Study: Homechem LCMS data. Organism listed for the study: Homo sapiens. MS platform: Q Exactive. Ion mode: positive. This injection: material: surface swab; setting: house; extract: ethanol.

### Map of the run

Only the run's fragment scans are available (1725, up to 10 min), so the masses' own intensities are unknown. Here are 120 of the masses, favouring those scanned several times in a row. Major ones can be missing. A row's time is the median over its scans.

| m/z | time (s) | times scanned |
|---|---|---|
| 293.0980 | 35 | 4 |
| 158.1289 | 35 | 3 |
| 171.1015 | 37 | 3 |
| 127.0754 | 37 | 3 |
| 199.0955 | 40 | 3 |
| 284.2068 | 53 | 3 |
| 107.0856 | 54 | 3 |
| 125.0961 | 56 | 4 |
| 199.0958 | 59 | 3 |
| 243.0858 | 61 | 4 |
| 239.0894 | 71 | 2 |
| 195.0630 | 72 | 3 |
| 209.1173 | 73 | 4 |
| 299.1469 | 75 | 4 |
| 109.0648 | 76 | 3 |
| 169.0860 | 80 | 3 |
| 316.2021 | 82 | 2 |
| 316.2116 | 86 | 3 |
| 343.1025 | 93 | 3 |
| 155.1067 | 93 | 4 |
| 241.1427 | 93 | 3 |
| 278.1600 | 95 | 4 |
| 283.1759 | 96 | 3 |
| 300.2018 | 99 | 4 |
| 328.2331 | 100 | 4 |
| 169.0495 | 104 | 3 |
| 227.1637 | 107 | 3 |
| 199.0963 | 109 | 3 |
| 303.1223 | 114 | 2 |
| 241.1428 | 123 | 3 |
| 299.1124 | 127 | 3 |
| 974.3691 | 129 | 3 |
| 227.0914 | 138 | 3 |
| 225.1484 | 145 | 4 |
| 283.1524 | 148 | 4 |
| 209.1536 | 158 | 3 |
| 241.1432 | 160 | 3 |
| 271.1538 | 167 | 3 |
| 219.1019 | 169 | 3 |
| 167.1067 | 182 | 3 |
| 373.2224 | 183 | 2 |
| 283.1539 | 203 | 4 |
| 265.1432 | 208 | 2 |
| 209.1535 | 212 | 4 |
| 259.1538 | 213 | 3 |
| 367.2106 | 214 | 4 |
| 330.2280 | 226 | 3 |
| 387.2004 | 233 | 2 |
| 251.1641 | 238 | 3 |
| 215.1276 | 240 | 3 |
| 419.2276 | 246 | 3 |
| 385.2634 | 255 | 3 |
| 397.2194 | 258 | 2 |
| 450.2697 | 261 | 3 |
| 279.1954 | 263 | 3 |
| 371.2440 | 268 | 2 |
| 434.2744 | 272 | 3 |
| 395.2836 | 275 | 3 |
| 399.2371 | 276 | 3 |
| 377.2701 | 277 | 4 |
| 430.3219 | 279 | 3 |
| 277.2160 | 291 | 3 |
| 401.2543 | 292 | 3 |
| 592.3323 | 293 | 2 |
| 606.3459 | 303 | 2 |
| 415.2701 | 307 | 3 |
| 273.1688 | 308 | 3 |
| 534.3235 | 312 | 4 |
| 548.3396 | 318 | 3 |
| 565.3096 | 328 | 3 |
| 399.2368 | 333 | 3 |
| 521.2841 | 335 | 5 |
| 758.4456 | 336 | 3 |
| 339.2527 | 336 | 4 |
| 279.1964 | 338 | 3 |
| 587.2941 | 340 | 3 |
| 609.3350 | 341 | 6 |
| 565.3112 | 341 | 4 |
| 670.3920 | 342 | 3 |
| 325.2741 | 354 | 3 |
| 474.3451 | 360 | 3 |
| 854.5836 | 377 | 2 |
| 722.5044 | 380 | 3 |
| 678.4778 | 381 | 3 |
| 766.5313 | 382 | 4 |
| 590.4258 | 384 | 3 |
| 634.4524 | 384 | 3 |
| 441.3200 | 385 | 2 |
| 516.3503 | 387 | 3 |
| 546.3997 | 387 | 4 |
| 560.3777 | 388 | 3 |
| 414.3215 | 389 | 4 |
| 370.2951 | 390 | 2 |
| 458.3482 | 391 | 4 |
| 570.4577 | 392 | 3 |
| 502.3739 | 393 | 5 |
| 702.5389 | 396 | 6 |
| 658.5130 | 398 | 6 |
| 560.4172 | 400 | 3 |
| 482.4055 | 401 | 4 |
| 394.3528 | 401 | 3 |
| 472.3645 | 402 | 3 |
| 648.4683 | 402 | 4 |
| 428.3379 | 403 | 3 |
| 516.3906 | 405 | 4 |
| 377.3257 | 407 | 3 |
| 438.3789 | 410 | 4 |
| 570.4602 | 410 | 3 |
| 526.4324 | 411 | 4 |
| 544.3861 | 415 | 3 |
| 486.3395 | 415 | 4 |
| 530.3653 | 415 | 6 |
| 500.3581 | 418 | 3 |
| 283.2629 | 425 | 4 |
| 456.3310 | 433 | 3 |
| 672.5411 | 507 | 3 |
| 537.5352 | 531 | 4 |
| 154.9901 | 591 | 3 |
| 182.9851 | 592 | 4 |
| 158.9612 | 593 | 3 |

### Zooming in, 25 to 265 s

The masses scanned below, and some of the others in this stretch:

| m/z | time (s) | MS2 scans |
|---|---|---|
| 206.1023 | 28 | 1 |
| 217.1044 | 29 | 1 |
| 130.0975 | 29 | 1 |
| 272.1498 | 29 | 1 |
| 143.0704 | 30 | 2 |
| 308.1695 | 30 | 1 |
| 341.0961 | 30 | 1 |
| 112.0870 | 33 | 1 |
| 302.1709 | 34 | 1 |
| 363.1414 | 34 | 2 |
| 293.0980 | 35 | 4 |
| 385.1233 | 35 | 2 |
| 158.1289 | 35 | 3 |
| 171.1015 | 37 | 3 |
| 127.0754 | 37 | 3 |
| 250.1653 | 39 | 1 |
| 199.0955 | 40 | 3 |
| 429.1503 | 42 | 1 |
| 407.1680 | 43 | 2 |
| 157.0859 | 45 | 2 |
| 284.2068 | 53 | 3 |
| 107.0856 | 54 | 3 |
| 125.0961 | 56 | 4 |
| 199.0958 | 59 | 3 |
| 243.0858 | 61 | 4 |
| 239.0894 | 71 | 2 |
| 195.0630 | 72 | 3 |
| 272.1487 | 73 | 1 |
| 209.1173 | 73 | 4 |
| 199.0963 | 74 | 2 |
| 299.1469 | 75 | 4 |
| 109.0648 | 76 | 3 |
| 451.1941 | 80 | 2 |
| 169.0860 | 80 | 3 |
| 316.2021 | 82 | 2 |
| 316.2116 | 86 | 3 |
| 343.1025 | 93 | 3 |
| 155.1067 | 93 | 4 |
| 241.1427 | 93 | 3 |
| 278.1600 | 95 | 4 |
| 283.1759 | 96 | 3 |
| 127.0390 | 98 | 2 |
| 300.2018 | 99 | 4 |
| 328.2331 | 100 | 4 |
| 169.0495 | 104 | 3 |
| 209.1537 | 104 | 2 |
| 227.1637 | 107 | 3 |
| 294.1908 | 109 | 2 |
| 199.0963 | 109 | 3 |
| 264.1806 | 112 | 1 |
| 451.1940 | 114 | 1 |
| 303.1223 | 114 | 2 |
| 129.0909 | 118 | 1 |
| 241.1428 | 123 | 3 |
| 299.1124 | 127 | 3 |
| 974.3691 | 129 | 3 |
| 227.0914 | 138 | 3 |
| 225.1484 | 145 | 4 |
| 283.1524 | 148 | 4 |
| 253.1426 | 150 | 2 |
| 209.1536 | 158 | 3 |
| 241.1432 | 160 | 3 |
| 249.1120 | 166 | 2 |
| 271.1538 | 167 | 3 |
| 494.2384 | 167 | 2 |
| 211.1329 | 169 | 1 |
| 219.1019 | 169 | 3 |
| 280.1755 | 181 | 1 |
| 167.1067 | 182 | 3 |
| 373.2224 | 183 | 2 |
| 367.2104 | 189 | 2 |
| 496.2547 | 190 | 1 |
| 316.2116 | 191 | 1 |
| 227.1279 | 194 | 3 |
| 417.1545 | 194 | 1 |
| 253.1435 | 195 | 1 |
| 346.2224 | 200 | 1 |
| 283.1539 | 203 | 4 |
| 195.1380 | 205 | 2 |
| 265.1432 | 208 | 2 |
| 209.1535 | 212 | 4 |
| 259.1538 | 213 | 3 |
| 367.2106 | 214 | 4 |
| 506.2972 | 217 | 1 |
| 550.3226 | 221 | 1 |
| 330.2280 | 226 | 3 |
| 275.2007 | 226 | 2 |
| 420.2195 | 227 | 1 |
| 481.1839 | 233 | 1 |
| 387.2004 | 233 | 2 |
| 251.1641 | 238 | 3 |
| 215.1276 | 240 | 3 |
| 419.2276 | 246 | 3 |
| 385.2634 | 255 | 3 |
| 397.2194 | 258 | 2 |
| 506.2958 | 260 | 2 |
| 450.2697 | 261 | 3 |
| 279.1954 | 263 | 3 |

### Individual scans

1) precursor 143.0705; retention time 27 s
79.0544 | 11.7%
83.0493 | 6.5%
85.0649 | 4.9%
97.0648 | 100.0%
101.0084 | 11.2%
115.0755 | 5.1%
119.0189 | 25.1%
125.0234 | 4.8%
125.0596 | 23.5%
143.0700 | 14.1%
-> C7H11O3+; most likely C7H10O3 as [M+H]+. No structure assigned. Confidence 0.71.
Peak assignments:
m/z 143.0700 C7H11O3+ (precursor)
m/z 125.0596 C7H9O2+
m/z 115.0755 C6H11O2+
m/z 97.0648 C6H9O+
m/z 85.0649 C5H9O+
m/z 83.0493 C5H7O+
m/z 79.0544 C6H7+

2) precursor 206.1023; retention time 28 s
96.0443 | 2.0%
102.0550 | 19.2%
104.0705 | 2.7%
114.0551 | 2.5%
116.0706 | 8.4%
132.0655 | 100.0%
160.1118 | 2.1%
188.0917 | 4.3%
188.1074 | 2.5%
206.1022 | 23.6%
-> Ion formula C8H16NO5+; adduct and structure open. Confidence 1.00.
Peak assignments:
m/z 206.1022 C8H16NO5+ (precursor)
m/z 188.0917 C8H14NO4+
m/z 132.0655 C5H10NO3+
m/z 116.0706 C5H10NO2+
m/z 102.0550 C4H8NO2+

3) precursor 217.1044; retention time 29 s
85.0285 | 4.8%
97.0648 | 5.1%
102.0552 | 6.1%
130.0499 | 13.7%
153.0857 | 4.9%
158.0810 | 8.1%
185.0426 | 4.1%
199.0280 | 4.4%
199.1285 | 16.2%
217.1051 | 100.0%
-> Best ion formula, uncertain: C6H13N6O3+. This ion alone may not settle the call.

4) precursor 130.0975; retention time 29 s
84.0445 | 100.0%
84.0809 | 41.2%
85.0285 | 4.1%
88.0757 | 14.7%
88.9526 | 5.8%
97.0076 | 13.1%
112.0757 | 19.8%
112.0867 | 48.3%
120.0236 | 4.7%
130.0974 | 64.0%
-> C5H12N3O+; most likely C5H11N3O as [M+H]+. No structure assigned. Confidence 0.76.
Peak assignments:
m/z 130.0974 C5H12N3O+ (precursor)
m/z 112.0867 C5H10N3+
m/z 88.0757 C4H10NO+
m/z 84.0445 C4H6NO+

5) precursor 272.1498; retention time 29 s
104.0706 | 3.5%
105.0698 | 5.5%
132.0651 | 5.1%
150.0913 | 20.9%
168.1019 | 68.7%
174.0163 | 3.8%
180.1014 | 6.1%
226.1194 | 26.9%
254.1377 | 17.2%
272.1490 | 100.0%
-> C13H22NO5+; most likely C13H21NO5 as [M+H]+. No structure assigned. Confidence 0.82.
Structure candidates for C13H21NO5 [M+H]+, most likely first:
CC1(C)CC(=O)C(C=NC(CO)(CO)CO)=C(O)C1 (40%)
something else (60%)
Peak assignments:
m/z 272.1490 C13H22NO5+ (precursor)
m/z 254.1377 C13H20NO4+
m/z 226.1194 C12H18O4+•
m/z 180.1014 C10H14NO2+
m/z 168.1019 C9H14NO2+
m/z 150.0913 C9H12NO+
m/z 132.0651 C5H10NO3+
m/z 105.0698 C8H9+
m/z 104.0706 C4H10NO2+

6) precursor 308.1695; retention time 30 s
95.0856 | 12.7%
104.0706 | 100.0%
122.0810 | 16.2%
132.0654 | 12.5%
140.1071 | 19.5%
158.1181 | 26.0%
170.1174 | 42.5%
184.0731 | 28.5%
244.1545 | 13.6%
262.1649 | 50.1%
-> C13H26NO7+; most likely C13H25NO7 as [M+H]+. No structure assigned. Confidence 0.89. Class: Carboxylic acids and derivatives.
Structure candidates for C13H25NO7 [M+H]+, most likely first:
O=C(O)CCCCCCC(NCC(O)C(O)CO)C(=O)O (in silico) (22%)
something else (78%)
Peak assignments:
m/z 262.1649 C12H24NO5+
m/z 244.1545 C12H22NO4+
m/z 170.1174 C9H16NO2+
m/z 158.1181 C8H16NO2+
m/z 140.1071 C8H14NO+
m/z 132.0654 C5H10NO3+
m/z 122.0810 C4H12NO3+
m/z 104.0706 C4H10NO2+
m/z 95.0856 C7H11+

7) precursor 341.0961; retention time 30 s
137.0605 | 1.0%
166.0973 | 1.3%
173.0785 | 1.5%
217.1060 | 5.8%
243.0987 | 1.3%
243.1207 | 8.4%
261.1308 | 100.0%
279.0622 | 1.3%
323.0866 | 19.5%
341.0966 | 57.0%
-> Best ion formula, uncertain: C10H23NaO9P+. Confidence 0.68.
Structure candidates for C10H23O9P [M+Na]+, most likely first:
O=P(O)(O)OCCOCCOCCOCCOCCO (in silico) (10%)
something else (90%)
Peak assignments:
m/z 341.0966 C10H23NaO9P+ (precursor)
m/z 323.0866 C10H21NaO8P+
m/z 261.1308 C10H22NaO6+
m/z 243.1207 C10H20NaO5+

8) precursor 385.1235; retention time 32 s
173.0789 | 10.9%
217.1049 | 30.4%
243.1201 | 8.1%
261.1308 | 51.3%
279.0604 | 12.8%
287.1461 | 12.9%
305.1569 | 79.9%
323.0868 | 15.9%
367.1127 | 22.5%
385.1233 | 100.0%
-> Tentatively hexaethylene glycol monophosphate, O=P(O)(O)OCCOCCOCCOCCOCCOCCO (C12H27O10P, [M+Na]+). Confidence 0.61.
Structure candidates for C12H27O10P [M+Na]+, most likely first:
hexaethylene glycol monophosphate, O=P(O)(O)OCCOCCOCCOCCOCCOCCO (61%)
something else (39%)
Peak assignments:
m/z 385.1233 C12H27NaO10P+ (precursor)
m/z 367.1127 C12H25NaO9P+
m/z 323.0868 C10H21NaO8P+
m/z 305.1569 C12H26NaO7+
m/z 287.1461 C12H24NaO6+
m/z 279.0604 C8H17NaO7P+
m/z 261.1308 C10H22NaO6+
m/z 243.1201 C10H20NaO5+
m/z 217.1049 C8H18NaO5+
m/z 173.0789 C6H14NaO4+

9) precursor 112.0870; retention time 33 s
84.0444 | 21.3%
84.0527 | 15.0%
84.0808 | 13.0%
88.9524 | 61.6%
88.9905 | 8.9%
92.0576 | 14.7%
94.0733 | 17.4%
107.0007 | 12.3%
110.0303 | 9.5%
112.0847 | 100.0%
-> Comes out with scan 4, and the two masses fit one molecule, C5H11N3O, as [M+H]+ there and [M+H-H2O]+ here. Without that clue: By mass alone: 84.0808 C5H10N+.

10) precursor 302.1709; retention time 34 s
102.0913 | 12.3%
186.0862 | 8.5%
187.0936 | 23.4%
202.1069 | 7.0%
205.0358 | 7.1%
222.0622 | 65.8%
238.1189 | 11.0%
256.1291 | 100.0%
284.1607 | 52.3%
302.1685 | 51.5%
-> Losses from the precursor: H2O to 284.1607, C2H6O to 256.1291. By mass alone: 102.0913 C5H12NO+.

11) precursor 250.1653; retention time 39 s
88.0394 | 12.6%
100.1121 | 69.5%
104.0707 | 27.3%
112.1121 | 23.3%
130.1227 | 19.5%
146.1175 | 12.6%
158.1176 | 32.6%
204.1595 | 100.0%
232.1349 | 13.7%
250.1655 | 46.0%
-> C11H24NO5+; most likely C11H23NO5 as [M+H]+. No structure assigned. Confidence 0.99. Class: Carboxylic acids and derivatives.
Structure candidates for C11H23NO5 [M+H]+, most likely first:
CCCCCC(NCC(O)C(O)CO)C(=O)O (in silico) (9%)
CCCCCC(NC(CO)(CO)CO)C(=O)O (in silico) (3%)
something else (88%)
Peak assignments:
m/z 250.1655 C11H24NO5+ (precursor)
m/z 204.1595 C10H22NO3+
m/z 158.1176 C8H16NO2+
m/z 146.1175 C7H16NO2+
m/z 130.1227 C7H16NO+
m/z 112.1121 C7H14N+
m/z 104.0707 C4H10NO2+
m/z 100.1121 C6H14N+
m/z 88.0394 C3H6NO2+

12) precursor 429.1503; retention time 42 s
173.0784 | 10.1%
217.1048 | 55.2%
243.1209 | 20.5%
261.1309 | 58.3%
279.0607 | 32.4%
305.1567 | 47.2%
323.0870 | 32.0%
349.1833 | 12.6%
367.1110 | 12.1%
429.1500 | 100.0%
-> Best ion formula, uncertain: C14H31NaO11P+. Confidence 0.70.
Structure candidates for C14H31O11P [M+Na]+, most likely first:
O=P(O)(O)OCCOCCOCCOCCOCCOCCOCCO (in silico) (11%)
O=P(O)(OCCO)OCCOCCOCCOCCOCCOCCO (in silico) (5%)
something else (84%)
Peak assignments:
m/z 429.1500 C14H31NaO11P+ (precursor)
m/z 349.1833 C14H30NaO8+
m/z 323.0870 C10H21NaO8P+
m/z 305.1567 C12H26NaO7+
m/z 279.0607 C8H17NaO7P+
m/z 261.1309 C10H22NaO6+
m/z 243.1209 C10H20NaO5+
m/z 217.1048 C8H18NaO5+
m/z 173.0784 C6H14NaO4+

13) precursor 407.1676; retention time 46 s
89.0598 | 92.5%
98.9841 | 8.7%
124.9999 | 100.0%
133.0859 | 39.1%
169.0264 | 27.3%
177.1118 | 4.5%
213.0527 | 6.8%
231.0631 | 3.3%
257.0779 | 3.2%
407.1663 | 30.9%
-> C14H32O11P+; most likely C14H31O11P as [M+H]+. No structure assigned. Confidence 0.99.
Structure candidates for C14H31O11P [M+H]+, most likely first:
O=P(O)(O)OCCOCCOCCOCCOCCOCCOCCO (in silico) (20%)
something else (80%)
Peak assignments:
m/z 407.1663 C14H32O11P+ (precursor)
m/z 213.0527 C6H14O6P+
m/z 177.1118 C8H17O4+
m/z 169.0264 C4H10O5P+
m/z 133.0859 C6H13O3+
m/z 124.9999 C2H6O4P+
m/z 98.9841 H4O4P+
m/z 89.0598 C4H9O2+

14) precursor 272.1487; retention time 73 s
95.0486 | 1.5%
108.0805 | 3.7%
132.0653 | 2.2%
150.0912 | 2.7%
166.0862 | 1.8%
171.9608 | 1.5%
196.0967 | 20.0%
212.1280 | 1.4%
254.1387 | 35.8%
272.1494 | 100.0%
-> Best ion formula, uncertain: C13H22NO5+. This ion alone may not settle the call. Confidence 0.67.
Peak assignments:
m/z 272.1494 C13H22NO5+ (precursor)
m/z 254.1387 C13H20NO4+
m/z 196.0967 C10H14NO3+
m/z 166.0862 C9H12NO2+
m/z 150.0912 C9H12NO+
m/z 132.0653 C5H10NO3+
m/z 108.0805 C7H10N+
m/z 95.0486 C6H7O+

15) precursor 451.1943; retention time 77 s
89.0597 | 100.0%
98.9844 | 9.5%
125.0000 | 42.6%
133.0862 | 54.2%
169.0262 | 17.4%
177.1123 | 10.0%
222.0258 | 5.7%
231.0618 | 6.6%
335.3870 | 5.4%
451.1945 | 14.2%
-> C16H36O12P+; most likely C16H35O12P as [M+H]+. No structure assigned. Confidence 0.92.
Structure candidates for C16H35O12P [M+H]+, most likely first:
O=P(O)(O)OCCOCCOCCOCCOCCOCCOCCOCCO (in silico) (10%)
O=P(O)(OCCOCCOCCOCCO)OCCOCCOCCOCCO (in silico) (6%)
something else (84%)
Peak assignments:
m/z 451.1945 C16H36O12P+ (precursor)
m/z 231.0618 C6H16O7P+
m/z 177.1123 C8H17O4+
m/z 169.0262 C4H10O5P+
m/z 133.0862 C6H13O3+
m/z 125.0000 C2H6O4P+
m/z 98.9844 H4O4P+
m/z 89.0597 C4H9O2+

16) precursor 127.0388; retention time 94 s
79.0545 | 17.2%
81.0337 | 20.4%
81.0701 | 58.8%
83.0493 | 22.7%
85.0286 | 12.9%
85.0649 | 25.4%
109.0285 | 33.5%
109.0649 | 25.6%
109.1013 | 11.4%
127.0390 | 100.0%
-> Ion formula C6H7O3+; adduct and structure open.

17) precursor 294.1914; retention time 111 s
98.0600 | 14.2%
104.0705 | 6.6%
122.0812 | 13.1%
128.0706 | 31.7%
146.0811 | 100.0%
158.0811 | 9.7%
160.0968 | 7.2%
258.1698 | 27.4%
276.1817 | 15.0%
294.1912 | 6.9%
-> Ion formula C13H28NO6+; adduct and structure open. Confidence 1.00.
Peak assignments:
m/z 294.1912 C13H28NO6+ (precursor)
m/z 258.1698 C13H24NO4+
m/z 160.0968 C7H14NO3+
m/z 158.0811 C7H12NO3+
m/z 146.0811 C6H12NO3+
m/z 128.0706 C6H10NO2+
m/z 122.0812 C4H12NO3+
m/z 104.0705 C4H10NO2+
m/z 98.0600 C5H8NO+

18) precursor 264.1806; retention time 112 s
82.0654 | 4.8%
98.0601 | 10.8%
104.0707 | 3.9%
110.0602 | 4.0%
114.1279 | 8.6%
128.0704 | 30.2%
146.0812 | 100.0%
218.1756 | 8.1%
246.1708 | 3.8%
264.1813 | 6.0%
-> C12H26NO5+; most likely C12H25NO5 as [M+H]+. No structure assigned. Confidence 0.94.
Peak assignments:
m/z 264.1813 C12H26NO5+ (precursor)
m/z 218.1756 C11H24NO3+
m/z 146.0812 C6H12NO3+
m/z 128.0704 C6H10NO2+
m/z 114.1279 C7H16N+
m/z 110.0602 C6H8NO+
m/z 98.0601 C5H8NO+
m/z 82.0654 C5H8N+

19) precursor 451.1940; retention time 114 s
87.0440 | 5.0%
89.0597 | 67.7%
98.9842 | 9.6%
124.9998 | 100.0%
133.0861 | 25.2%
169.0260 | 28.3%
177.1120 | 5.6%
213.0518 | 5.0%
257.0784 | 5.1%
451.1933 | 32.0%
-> C16H36O12P+; most likely C16H35O12P as [M+H]+. No structure assigned. Confidence 0.93.
Structure candidates for C16H35O12P [M+H]+, most likely first:
O=P(O)(O)OCCOCCOCCOCCOCCOCCOCCOCCO (in silico) (10%)
O=P(O)(OCCOCCOCCOCCO)OCCOCCOCCOCCO (in silico) (6%)
something else (84%)
Peak assignments:
m/z 451.1933 C16H36O12P+ (precursor)
m/z 257.0784 C8H18O7P+
m/z 213.0518 C6H14O6P+
m/z 177.1120 C8H17O4+
m/z 169.0260 C4H10O5P+
m/z 133.0861 C6H13O3+
m/z 124.9998 C2H6O4P+
m/z 98.9842 H4O4P+
m/z 89.0597 C4H9O2+
m/z 87.0440 C4H7O2+

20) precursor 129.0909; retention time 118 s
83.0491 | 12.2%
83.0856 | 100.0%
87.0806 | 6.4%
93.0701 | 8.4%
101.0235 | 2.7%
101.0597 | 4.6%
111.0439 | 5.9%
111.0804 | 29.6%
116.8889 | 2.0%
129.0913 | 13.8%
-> C7H13O2+; most likely C7H12O2 as [M+H]+. No structure assigned. Confidence 0.96.
Peak assignments:
m/z 129.0913 C7H13O2+ (precursor)
m/z 111.0804 C7H11O+
m/z 101.0597 C5H9O2+
m/z 93.0701 C7H9+
m/z 87.0806 C5H11O+
m/z 83.0856 C6H11+
m/z 83.0491 C5H7O+

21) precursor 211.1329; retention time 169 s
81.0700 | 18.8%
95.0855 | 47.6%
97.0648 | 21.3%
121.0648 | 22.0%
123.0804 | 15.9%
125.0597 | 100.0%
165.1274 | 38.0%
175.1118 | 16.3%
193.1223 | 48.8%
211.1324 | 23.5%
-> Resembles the [M+H-H2O]+ spectrum of 5-(6-Methyl-6-hydroxyheptyl)furan-2(5H)-one (CC(C)(O)CCCCCC1C=CC(=O)O1, m/z 195.1380); the precursor differs by +O. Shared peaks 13, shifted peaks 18. Ion formula C12H19O3+. The formula is firmer than the structure.
Peak assignments:
m/z 211.1324 C12H19O3+ (precursor)
m/z 193.1223 C12H17O2+
m/z 175.1118 C12H15O+
m/z 165.1274 C11H17O+
m/z 125.0597 C7H9O2+
m/z 123.0804 C8H11O+
m/z 121.0648 C8H9O+
m/z 97.0648 C6H9O+
m/z 95.0855 C7H11+
m/z 81.0700 C6H9+

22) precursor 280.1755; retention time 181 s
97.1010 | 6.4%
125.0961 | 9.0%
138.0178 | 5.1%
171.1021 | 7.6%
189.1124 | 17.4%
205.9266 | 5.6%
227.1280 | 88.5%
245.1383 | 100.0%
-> Ion formula C12H26NO6+; adduct and structure open. Confidence 1.00.
Peak assignments:
m/z 245.1383 C12H21O5+
m/z 227.1280 C12H19O4+
m/z 189.1124 C9H17O4+
m/z 171.1021 C9H15O3+
m/z 97.1010 C7H13+

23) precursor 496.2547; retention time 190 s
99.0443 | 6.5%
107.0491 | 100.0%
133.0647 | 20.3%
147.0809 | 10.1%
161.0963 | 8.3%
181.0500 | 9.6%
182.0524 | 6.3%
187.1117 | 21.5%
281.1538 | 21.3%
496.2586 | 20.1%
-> C25H38NO9+; most likely C25H34O9 as [M+NH4]+. No structure assigned. Confidence 0.93.
Structure candidates for C25H34O9 [M+NH4]+, most likely first:
OCC1OC(OC(CCc2ccc(O)cc2)CC(O)CCc2ccc(O)cc2)C(O)C(O)C1O (52%)
OCC1OC(OC(CCc2ccc(O)cc2)C(O)CCCc2ccc(O)cc2)C(O)C(O)C1O (6%)
something else (42%)
Peak assignments:
m/z 496.2586 C25H38NO9+ (precursor)
m/z 187.1117 C13H15O+
m/z 181.0500 C9H9O4+
m/z 161.0963 C11H13O+
m/z 147.0809 C10H11O+
m/z 133.0647 C9H9O+
m/z 107.0491 C7H7O+
m/z 99.0443 C5H7O2+

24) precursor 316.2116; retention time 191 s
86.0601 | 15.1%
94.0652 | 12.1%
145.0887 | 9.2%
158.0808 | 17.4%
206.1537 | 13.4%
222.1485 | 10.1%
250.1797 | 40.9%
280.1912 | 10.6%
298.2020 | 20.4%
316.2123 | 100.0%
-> C16H30NO5+; most likely C16H29NO5 as [M+H]+. No structure assigned. Confidence 0.84.
Peak assignments:
m/z 316.2123 C16H30NO5+ (precursor)
m/z 298.2020 C16H28NO4+
m/z 280.1912 C16H26NO3+
m/z 250.1797 C15H24NO2+
m/z 222.1485 C13H20NO2+
m/z 206.1537 C13H20NO+
m/z 158.0808 C7H12NO3+
m/z 145.0887 C10H11N+•
m/z 94.0652 C6H8N+
m/z 86.0601 C4H8NO+

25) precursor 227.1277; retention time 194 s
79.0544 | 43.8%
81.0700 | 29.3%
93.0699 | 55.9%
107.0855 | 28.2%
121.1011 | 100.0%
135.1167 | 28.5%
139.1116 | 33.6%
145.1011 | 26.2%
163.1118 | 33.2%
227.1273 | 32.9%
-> Ion formula C12H19O4+; adduct and structure open. Confidence 1.00.
Peak assignments:
m/z 227.1273 C12H19O4+ (precursor)
m/z 163.1118 C11H15O+
m/z 145.1011 C11H13+
m/z 139.1116 C9H15O+
m/z 135.1167 C10H15+
m/z 121.1011 C9H13+
m/z 107.0855 C8H11+
m/z 93.0699 C7H9+
m/z 81.0700 C6H9+
m/z 79.0544 C6H7+

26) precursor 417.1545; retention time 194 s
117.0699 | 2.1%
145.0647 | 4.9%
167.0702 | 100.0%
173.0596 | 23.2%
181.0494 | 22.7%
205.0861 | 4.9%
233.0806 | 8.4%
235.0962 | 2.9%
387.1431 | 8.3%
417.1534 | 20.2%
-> Ion formula C22H25O8+; adduct and structure open. Confidence 0.99. Class: Furanoid lignans.
Structure candidates for C22H26O9 [M+H-H2O]+, most likely first:
Ciwujiatone, COc1cc(C(=O)C2COC(c3cc(OC)c(O)c(OC)c3)C2CO)cc(OC)c1O (34%)
something else (66%)
Peak assignments:
m/z 417.1534 C22H25O8+ (precursor)
m/z 387.1431 C21H23O7+
m/z 233.0806 C13H13O4+
m/z 205.0861 C12H13O3+
m/z 181.0494 C9H9O4+
m/z 173.0596 C11H9O2+
m/z 167.0702 C9H11O3+
m/z 145.0647 C10H9O+

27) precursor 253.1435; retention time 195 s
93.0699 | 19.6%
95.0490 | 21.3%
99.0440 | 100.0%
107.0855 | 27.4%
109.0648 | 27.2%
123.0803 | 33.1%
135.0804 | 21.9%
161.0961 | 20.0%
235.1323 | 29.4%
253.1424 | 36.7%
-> Ion formula C14H21O4+; adduct and structure open. Confidence 1.00.
Peak assignments:
m/z 253.1424 C14H21O4+ (precursor)
m/z 235.1323 C14H19O3+
m/z 161.0961 C11H13O+
m/z 123.0803 C8H11O+
m/z 109.0648 C7H9O+
m/z 107.0855 C8H11+
m/z 99.0440 C5H7O2+
m/z 95.0490 C6H7O+
m/z 93.0699 C7H9+

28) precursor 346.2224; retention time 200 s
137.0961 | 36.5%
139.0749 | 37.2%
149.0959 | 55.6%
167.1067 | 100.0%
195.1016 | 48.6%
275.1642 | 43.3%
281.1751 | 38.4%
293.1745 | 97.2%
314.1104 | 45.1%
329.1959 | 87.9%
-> C17H32NO6+; most likely C17H28O6 as [M+NH4]+. No structure assigned. Confidence 0.96.
Peak assignments:
m/z 329.1959 C17H29O6+
m/z 293.1745 C17H25O4+
m/z 281.1751 C16H25O4+
m/z 275.1642 C17H23O3+
m/z 167.1067 C10H15O2+
m/z 139.0749 C8H11O2+
m/z 137.0961 C9H13O+

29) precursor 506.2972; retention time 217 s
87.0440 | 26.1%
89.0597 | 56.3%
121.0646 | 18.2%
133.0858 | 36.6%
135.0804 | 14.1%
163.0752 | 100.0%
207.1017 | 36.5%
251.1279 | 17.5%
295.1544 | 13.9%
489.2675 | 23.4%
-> [M+NH4]+ of C24H40O10; a weak lead is CC(=O)c1ccc(OCCOCCOCCOCCOCCOCCOCCOCCO)cc1 or something close to it. Confidence 0.51.
Structure candidates for C24H40O10 [M+NH4]+, most likely first:
CC(=O)c1ccc(OCCOCCOCCOCCOCCOCCOCCOCCO)cc1 (31%)
something else (69%)
Peak assignments:
m/z 489.2675 C24H41O10+
m/z 251.1279 C14H19O4+
m/z 207.1017 C12H15O3+
m/z 163.0752 C10H11O2+
m/z 133.0858 C6H13O3+
m/z 121.0646 C8H9O+
m/z 89.0597 C4H9O2+
m/z 87.0440 C4H7O2+

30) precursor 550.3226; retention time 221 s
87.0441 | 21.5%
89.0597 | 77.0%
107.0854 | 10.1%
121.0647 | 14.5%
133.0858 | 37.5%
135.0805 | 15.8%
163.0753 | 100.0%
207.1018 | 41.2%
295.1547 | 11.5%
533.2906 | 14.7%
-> Formula candidates: C26H48NO11+, score 0.82. Top candidate: [M+NH4]+ of C26H44O11. Under C26H48NO11+: fragments: 295.1547 C16H23O5+, 207.1018 C12H15O3+, 163.0753 C10H11O2+, 133.0858 C6H13O3+, 121.0647 C8H9O+, 107.0854 C8H11+, 89.0597 C4H9O2+, 87.0441 C4H7O2+.

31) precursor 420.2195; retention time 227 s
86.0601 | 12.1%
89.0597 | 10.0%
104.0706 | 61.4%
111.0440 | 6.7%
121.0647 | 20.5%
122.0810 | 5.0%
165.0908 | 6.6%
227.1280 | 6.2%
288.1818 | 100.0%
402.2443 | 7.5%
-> By mass alone: 122.0810 C4H12NO3+, 121.0647 C8H9O+, 111.0440 C6H7O2+, 104.0706 C4H10NO2+, 89.0597 C4H9O2+, 86.0601 C4H8NO+.

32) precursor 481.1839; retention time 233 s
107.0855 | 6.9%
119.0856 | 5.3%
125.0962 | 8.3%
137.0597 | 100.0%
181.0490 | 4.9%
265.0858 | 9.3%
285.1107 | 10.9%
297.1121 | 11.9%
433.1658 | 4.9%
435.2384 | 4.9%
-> C27H29O8+; most likely C27H28O8 as [M+H]+. No structure assigned. Confidence 0.70.
Peak assignments:
m/z 433.1658 C26H25O6+
m/z 297.1121 C18H17O4+
m/z 265.0858 C17H13O3+
m/z 181.0490 C9H9O4+
m/z 137.0597 C8H9O2+
m/z 119.0856 C9H11+
m/z 107.0855 C8H11+

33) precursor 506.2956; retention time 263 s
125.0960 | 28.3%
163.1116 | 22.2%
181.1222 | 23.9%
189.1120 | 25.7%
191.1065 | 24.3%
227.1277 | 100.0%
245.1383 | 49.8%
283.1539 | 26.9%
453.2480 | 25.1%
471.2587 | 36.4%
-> C24H44NO10+; most likely C24H40O10 as [M+NH4]+. No structure assigned. Confidence 0.88.
Peak assignments:
m/z 471.2587 C24H39O9+
m/z 453.2480 C24H37O8+
m/z 283.1539 C15H23O5+
m/z 245.1383 C12H21O5+
m/z 227.1277 C12H19O4+
m/z 191.1065 C12H15O2+
m/z 189.1120 C9H17O4+
m/z 181.1222 C11H17O2+
m/z 163.1116 C11H15O+

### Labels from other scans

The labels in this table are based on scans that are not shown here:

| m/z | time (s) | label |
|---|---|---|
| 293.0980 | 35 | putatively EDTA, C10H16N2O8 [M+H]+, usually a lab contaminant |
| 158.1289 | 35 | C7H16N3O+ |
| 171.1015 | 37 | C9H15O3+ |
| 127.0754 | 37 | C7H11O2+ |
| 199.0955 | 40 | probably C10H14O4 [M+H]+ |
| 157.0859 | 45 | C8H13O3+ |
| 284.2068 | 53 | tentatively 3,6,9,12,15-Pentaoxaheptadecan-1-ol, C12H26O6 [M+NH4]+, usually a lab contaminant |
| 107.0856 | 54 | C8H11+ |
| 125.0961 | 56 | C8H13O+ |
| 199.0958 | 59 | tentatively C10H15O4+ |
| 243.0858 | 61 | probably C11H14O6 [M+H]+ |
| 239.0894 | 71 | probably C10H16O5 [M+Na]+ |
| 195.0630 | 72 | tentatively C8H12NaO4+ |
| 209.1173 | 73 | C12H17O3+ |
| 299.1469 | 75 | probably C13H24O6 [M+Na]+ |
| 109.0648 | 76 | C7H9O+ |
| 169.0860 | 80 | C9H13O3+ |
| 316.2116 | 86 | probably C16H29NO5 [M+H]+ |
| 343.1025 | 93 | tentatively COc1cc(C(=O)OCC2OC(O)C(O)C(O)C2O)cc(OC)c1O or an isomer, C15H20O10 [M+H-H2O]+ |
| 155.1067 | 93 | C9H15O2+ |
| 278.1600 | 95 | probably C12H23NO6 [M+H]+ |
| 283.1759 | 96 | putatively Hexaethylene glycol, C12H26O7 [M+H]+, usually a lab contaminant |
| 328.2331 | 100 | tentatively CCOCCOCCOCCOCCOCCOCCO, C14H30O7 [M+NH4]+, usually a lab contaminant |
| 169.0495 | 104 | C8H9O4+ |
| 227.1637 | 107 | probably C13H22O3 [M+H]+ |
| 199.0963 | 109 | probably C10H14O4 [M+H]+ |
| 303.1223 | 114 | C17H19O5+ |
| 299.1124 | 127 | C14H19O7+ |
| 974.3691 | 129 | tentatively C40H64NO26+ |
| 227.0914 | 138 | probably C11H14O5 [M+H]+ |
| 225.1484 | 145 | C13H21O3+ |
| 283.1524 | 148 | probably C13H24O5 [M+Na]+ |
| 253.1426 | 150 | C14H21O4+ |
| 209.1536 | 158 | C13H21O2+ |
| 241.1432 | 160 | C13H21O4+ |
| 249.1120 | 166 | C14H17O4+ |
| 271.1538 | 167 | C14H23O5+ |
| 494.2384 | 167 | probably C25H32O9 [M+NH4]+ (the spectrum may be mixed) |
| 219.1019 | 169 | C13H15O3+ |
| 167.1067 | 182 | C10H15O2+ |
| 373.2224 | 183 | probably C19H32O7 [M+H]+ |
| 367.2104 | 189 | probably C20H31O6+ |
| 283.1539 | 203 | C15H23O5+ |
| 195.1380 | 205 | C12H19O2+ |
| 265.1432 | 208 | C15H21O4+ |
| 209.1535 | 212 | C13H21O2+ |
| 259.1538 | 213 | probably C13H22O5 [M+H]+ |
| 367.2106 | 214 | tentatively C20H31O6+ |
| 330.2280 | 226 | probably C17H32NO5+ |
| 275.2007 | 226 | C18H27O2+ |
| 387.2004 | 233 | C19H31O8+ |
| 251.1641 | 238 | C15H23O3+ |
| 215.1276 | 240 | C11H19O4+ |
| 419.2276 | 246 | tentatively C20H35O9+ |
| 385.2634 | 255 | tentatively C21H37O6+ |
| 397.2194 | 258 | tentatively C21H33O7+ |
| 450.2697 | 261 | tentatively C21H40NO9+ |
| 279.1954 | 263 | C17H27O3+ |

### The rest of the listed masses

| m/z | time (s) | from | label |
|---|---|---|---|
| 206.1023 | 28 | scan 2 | C8H16NO5+ |
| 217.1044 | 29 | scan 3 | tentatively C6H13N6O3+ |
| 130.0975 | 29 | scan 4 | probably C5H11N3O [M+H]+ |
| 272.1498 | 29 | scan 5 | probably C13H21NO5 [M+H]+ |
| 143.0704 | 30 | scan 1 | probably C7H10O3 [M+H]+ |
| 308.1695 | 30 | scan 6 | probably C13H25NO7 [M+H]+ |
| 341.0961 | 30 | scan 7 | tentatively C10H23NaO9P+ |
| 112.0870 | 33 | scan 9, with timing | probably [M+H-H2O]+ of the molecule that gives 130.0975 (C5H11N3O) |
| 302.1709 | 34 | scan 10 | unassigned |
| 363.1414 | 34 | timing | probably [M+H]+ of the molecule that gives 385.1233 (tentatively hexaethylene glycol monophosphate), usually a lab contaminant |
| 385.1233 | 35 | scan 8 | tentatively hexaethylene glycol monophosphate, C12H27O10P [M+Na]+, usually a lab contaminant |
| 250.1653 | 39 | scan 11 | probably C11H23NO5 [M+H]+ |
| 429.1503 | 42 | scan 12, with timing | probably [M+Na]+ of the molecule that gives 407.1680 (C14H31O11P) |
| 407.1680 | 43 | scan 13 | probably C14H31O11P [M+H]+ |
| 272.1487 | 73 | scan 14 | tentatively C13H22NO5+ |
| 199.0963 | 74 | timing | probably [M+H-H2O]+ of the molecule that gives 239.0894 (C10H16O5) |
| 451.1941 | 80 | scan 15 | probably C16H35O12P [M+H]+ |
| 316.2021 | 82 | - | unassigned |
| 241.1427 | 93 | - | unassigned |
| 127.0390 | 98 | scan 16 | probably C6H7O3+ |
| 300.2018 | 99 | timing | probably [M+NH4]+ of the molecule that gives 283.1759 (putatively Hexaethylene glycol), usually a lab contaminant |
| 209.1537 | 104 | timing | probably [M+H-H2O]+ of the molecule that gives 227.1637 (C13H22O3) |
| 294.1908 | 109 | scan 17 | C13H28NO6+ |
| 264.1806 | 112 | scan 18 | probably C12H25NO5 [M+H]+ |
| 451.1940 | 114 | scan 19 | probably C16H35O12P [M+H]+ |
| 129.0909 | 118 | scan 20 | probably C7H12O2 [M+H]+ |
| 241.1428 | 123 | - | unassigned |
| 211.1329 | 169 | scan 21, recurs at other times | C12H19O3+ (perhaps background, or a peak's tail) |
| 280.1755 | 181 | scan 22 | C12H26NO6+ |
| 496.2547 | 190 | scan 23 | probably C25H34O9 [M+NH4]+ |
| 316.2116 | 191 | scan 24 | probably C16H29NO5 [M+H]+ |
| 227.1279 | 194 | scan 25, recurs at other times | C12H19O4+ (perhaps background, or a peak's tail) |
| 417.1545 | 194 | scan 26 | C22H25O8+ |
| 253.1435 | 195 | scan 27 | C14H21O4+ |
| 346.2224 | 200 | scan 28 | probably C17H28O6 [M+NH4]+ |
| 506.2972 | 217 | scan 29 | tentatively CC(=O)c1ccc(OCCOCCOCCOCCOCCOCCOCCOCCO)cc1 or an isomer, C24H40O10 [M+NH4]+, usually a lab contaminant |
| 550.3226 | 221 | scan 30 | unassigned |
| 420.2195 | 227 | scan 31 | unassigned |
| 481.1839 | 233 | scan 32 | probably C27H28O8 [M+H]+ |
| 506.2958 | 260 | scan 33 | probably C24H40O10 [M+NH4]+ |

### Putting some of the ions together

- At 29 s, 2 masses probably come from one molecule, C5H11N3O: 130.0975 [M+H]+ and 112.0870 [M+H-H2O]+.
- At 35 s, 2 masses probably come from one molecule, tentatively hexaethylene glycol monophosphate (C12H27O10P), usually a lab contaminant: 385.1233 [M+Na]+ and 363.1414 [M+H]+.
- At 43 s, 2 masses probably come from one molecule, C14H31O11P: 407.1680 [M+H]+ and 429.1503 [M+Na]+.
- At 71 s, 2 masses probably come from one molecule, C10H16O5: 239.0894 [M+Na]+ and 199.0963 [M+H-H2O]+.
- At 96 s, 2 masses probably come from one molecule, putatively Hexaethylene glycol (C12H26O7), usually a lab contaminant: 283.1759 [M+H]+ and 300.2018 [M+NH4]+.
- At 107 s, 2 masses probably come from one molecule, C13H22O3: 227.1637 [M+H]+ and 209.1537 [M+H-H2O]+.